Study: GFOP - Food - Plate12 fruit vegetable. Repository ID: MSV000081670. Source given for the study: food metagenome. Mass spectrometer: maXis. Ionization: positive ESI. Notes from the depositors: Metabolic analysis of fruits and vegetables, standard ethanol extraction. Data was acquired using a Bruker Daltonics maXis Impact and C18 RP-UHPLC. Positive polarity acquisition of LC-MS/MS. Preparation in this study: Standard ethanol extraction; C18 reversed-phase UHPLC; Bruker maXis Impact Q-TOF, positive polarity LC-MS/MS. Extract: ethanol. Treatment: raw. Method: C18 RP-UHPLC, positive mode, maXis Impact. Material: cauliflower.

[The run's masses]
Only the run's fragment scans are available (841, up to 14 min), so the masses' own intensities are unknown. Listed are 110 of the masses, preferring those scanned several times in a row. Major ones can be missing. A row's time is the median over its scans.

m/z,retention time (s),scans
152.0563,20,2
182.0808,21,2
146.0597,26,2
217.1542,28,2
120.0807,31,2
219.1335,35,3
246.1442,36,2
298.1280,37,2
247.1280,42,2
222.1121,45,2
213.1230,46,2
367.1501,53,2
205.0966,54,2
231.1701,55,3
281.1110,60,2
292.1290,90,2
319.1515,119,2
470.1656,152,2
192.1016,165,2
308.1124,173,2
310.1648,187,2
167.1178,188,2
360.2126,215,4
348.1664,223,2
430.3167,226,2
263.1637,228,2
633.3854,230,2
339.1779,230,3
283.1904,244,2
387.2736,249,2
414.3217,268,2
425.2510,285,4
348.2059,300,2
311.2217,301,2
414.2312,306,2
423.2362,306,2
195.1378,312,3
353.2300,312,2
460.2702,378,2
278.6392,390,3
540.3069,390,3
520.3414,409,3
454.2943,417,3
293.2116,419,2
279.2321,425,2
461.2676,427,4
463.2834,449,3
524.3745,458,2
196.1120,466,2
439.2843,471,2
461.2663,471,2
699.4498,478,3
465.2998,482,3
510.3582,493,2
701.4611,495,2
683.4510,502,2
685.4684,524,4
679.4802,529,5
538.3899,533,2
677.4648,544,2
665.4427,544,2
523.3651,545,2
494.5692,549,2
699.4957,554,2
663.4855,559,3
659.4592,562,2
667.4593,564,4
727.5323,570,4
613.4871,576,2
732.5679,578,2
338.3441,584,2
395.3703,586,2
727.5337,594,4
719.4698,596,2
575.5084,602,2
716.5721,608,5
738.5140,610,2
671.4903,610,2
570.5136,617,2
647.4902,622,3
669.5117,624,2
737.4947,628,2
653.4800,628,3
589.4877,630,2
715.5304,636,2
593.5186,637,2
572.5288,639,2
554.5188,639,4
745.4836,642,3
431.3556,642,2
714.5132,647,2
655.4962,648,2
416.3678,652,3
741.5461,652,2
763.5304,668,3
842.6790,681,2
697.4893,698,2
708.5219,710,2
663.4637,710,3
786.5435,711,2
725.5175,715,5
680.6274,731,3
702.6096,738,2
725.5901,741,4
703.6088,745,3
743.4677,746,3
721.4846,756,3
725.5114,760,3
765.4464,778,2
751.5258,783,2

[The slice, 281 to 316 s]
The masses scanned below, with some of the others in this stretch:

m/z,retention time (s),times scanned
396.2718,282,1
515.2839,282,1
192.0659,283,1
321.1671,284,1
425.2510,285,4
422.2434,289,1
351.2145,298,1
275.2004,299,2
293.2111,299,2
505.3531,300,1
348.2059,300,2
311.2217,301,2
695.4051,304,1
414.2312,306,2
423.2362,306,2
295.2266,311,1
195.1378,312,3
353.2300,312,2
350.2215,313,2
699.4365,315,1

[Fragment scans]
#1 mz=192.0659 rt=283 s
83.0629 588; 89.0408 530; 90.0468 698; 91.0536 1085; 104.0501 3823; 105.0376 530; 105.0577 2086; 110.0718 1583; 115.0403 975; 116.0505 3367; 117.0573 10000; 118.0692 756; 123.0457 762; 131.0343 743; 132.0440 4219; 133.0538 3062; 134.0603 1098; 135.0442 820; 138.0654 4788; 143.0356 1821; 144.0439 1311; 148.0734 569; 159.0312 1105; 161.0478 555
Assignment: Tentatively 1-Methoxyindole-3-carboxylic acid, COn1cc(C(=O)O)c2ccccc21 (C10H9NO3, [M+H]+). Confidence 0.62. Likely class: Indoles and derivatives.
Possible structures for C10H9NO3 [M+H]+ (probability): 1-Methoxyindole-3-carboxylic acid, COn1cc(C(=O)O)c2ccccc21 0.62; other 0.38

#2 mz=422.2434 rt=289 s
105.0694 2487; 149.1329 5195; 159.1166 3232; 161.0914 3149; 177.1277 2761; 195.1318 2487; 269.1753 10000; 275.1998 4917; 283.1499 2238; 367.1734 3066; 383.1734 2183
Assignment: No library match. Formula candidates: C25H32N3O3+ 0.51. Top candidate: [M+H]+ of C25H31N3O3. Small ions: 161.0914 C6H13N2O3+, 149.1329 C11H17+.

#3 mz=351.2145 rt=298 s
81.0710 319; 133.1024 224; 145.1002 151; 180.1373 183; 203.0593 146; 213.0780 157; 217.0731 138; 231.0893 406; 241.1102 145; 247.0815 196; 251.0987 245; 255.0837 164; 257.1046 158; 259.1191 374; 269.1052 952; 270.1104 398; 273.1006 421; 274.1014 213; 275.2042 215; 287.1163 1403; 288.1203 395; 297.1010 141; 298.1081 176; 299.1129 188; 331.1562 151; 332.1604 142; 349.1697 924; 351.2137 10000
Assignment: Best ion formula, uncertain: C18H32NaO5+. This spectrum alone may not be enough to confirm it.

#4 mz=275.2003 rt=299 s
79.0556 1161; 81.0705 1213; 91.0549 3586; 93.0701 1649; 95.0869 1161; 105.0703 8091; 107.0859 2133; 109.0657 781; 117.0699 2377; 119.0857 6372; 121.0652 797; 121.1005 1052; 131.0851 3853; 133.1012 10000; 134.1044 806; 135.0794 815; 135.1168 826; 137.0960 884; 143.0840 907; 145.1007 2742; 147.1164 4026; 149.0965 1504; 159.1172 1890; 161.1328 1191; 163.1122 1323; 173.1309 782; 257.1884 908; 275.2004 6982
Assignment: The ion is C18H27O2+. Confidence 1.00. Likely class: Fatty Acyls.

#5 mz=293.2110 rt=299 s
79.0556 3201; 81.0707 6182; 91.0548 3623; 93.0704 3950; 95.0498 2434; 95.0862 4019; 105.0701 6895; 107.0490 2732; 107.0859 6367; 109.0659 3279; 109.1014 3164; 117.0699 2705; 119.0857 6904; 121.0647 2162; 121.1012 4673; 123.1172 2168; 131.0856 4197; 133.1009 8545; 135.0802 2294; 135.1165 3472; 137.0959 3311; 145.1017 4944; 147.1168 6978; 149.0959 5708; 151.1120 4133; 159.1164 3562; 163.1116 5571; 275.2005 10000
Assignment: Fragments: 275.2005 C18H27O2+, 147.1168 C11H15+, 133.1009 C10H13+. The ion is C18H29O3+. Confidence 1.00.

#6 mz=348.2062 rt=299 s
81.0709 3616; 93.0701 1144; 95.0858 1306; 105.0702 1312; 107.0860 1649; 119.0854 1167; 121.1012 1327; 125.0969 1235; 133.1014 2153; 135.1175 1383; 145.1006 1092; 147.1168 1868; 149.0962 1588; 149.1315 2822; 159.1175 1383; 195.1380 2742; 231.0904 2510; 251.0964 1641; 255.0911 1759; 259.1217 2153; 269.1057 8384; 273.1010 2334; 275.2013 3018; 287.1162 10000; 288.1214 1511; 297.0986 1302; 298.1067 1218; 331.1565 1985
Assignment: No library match. Formula candidates: C22H26N3O+ 0.67. Top candidate: [M+H]+ of C22H25N3O. Assuming C22H26N3O+: fragment formulas: 231.0904 C16H11N2+, 149.1315 C11H17+, 81.0709 C6H9+.

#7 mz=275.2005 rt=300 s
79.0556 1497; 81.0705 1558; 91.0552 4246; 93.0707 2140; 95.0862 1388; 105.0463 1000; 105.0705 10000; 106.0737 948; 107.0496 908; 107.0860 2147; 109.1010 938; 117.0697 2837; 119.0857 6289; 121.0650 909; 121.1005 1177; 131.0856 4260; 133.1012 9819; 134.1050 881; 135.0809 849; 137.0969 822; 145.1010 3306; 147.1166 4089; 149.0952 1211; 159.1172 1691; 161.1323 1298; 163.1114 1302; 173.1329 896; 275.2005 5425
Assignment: Fragment formulas: 133.1012 C10H13+, 105.0705 C8H9+. The ion is C18H27O2+. Confidence 1.00. Likely class: Fatty Acyls. May be an in-source fragment.

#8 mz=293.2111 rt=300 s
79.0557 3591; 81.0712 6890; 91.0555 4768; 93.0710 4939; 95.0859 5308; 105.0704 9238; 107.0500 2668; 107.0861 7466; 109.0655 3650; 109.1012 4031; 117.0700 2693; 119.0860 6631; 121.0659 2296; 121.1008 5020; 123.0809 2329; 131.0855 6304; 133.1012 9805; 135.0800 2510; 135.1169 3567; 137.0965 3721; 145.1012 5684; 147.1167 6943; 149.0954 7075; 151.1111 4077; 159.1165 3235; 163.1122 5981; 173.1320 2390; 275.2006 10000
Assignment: Assigned ions: 275.2006 C18H27O2+, 133.1012 C10H13+, 107.0861 C8H11+, 105.0704 C8H9+. The ion is C18H29O3+. Confidence 1.00.

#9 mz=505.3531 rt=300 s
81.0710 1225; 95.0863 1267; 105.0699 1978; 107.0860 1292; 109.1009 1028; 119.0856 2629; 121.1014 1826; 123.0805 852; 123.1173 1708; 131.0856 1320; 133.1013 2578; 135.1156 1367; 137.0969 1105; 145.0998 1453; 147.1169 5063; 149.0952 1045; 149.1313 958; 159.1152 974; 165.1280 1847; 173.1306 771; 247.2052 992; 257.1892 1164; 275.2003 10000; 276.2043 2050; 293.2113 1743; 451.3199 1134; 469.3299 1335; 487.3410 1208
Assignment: The ion is C30H49O6+. Confidence 0.99.

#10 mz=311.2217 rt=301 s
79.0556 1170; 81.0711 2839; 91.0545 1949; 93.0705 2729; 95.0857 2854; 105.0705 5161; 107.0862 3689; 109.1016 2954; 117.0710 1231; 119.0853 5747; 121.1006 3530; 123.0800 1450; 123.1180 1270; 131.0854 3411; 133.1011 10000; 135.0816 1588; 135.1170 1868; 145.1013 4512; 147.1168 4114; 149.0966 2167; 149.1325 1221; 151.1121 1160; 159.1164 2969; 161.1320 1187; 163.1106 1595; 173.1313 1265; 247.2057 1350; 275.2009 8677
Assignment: The ion is C18H31O4+. Confidence 1.00.

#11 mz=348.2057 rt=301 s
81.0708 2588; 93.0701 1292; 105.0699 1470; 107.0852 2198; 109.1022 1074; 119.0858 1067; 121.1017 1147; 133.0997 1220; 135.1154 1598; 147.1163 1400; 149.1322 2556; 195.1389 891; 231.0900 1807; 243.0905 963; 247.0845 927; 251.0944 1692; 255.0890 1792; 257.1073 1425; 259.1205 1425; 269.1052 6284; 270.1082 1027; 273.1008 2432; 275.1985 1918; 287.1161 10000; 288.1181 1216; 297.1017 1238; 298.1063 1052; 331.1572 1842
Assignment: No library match. No formula scored well. Small ions: 121.1017 C9H13+, 109.1022 C8H13+, 105.0699 C8H9+, 93.0701 C7H9+, 81.0708 C6H9+.

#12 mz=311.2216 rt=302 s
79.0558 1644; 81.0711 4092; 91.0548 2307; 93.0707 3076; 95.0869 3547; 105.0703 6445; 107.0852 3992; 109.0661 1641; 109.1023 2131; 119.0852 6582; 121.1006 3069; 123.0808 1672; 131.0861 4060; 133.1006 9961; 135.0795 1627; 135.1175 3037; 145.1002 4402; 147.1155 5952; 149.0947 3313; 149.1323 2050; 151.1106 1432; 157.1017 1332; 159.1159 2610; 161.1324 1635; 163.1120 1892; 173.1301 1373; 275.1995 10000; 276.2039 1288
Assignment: Fragment formulas: 275.1995 C18H27O2+, 145.1002 C11H13+, 133.1006 C10H13+, 119.0852 C9H11+, 105.0703 C8H9+, 81.0711 C6H9+. The ion is C18H31O4+. Confidence 1.00. Likely class: Fatty Acyls.

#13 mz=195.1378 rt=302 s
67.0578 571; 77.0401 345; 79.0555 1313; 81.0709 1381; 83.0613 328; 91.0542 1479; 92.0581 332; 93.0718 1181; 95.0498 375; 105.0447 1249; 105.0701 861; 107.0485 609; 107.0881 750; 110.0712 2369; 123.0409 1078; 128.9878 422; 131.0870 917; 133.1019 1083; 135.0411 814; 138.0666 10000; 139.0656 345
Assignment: Fragments: 91.0542 C7H7+, 81.0709 C6H9+, 79.0555 C6H7+. The ion is C12H19O2+. Confidence 0.99.

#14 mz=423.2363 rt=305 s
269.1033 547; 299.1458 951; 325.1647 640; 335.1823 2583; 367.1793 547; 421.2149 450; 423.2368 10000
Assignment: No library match. Formula candidates: C21H36NaO7+ 0.11.

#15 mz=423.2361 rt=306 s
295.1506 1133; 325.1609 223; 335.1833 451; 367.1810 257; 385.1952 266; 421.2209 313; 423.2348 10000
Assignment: Fragments: 325.1609 C15H26NaO6+, 295.1506 C14H24NaO5+. Best ion formula, uncertain: C21H36NaO7+. Confidence 0.69.

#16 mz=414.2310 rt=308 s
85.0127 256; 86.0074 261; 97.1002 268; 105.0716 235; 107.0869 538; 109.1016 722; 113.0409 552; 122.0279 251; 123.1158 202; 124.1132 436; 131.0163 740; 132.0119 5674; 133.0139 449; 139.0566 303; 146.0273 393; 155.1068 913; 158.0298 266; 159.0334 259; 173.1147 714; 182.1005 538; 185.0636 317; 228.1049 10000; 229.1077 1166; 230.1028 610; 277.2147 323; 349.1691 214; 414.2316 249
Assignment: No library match. Formula candidates: C21H36NO5S+ 0.77. Top candidate: [M+H]+ of C21H35NO5S. Small ions: 109.1016 C8H13+, 107.0869 C8H11+.

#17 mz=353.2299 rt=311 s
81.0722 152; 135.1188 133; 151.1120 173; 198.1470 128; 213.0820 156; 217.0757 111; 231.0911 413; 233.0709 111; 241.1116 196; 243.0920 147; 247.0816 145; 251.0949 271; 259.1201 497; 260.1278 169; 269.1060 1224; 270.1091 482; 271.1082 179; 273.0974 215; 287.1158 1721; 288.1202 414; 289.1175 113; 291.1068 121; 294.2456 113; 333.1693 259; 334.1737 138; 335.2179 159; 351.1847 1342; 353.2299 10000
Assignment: Best ion formula, uncertain: C20H33O5+. This spectrum alone may not be enough to confirm it.

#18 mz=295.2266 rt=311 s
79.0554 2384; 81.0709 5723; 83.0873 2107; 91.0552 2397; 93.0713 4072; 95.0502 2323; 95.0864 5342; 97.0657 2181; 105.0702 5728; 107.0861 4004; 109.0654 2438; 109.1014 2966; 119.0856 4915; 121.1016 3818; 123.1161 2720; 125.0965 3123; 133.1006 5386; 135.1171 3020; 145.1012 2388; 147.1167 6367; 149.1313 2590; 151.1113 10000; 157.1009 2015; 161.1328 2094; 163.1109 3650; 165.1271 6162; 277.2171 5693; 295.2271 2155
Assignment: Assigned product ions: 165.1271 C11H17O+, 151.1113 C10H15O+, 147.1167 C11H15+. C18H31O3+; most likely C18H30O3 as [M+H]+. No structure assigned. Confidence 0.94.

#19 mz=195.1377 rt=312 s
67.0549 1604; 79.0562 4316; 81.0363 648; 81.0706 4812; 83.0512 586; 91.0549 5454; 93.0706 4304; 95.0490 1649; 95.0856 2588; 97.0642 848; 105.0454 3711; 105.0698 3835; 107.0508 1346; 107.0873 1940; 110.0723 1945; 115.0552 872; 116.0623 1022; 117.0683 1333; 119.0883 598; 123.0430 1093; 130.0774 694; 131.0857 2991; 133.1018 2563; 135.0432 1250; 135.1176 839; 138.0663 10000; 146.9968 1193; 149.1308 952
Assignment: The ion is C12H19O2+. Confidence 1.00.

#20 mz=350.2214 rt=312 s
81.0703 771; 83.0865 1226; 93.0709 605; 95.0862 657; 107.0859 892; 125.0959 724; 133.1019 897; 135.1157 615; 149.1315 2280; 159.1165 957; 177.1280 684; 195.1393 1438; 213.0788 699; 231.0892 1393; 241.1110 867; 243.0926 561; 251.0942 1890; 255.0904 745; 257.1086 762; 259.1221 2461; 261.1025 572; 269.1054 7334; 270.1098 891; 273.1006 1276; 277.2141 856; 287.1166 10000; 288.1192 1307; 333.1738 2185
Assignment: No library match. No formula scored well. Small ions: 133.1019 C10H13+, 107.0859 C8H11+, 95.0862 C7H11+, 83.0865 C6H11+, 81.0703 C6H9+.

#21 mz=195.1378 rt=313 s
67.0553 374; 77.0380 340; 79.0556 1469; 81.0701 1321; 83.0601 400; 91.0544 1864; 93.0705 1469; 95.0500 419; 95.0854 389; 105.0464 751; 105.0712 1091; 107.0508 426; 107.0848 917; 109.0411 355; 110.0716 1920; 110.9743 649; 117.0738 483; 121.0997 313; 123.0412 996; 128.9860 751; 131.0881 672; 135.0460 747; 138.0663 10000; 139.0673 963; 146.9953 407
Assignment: The ion is C12H19O2+. This scan alone may not settle the call.

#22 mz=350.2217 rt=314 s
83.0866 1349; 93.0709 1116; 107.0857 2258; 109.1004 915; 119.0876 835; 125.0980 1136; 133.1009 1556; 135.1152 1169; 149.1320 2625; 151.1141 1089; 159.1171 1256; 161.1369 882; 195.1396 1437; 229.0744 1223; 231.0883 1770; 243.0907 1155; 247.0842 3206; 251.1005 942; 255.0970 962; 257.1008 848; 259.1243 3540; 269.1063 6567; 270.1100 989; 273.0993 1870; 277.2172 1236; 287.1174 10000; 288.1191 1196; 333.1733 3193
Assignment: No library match. No formula scored well. Small ions: 159.1171 C12H15+, 107.0857 C8H11+, 93.0709 C7H9+, 83.0866 C6H11+.

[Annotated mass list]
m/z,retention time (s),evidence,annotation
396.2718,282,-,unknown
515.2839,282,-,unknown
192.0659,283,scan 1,"tentatively 1-Methoxyindole-3-carboxylic acid, C10H9NO3 [M+H]+"
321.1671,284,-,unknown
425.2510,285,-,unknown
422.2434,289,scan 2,unknown
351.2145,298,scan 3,tentatively C18H32NaO5+
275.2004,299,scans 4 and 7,C18H27O2+
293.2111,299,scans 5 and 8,C18H29O3+
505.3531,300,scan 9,C30H49O6+
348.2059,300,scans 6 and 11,unknown
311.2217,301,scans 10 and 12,C18H31O4+
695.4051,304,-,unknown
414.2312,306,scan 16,unknown
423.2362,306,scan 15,tentatively C21H36NaO7+
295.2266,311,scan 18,probably C18H30O3 [M+H]+
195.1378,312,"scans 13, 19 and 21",C12H19O2+
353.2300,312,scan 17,tentatively C20H33O5+
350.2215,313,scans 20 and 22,unknown
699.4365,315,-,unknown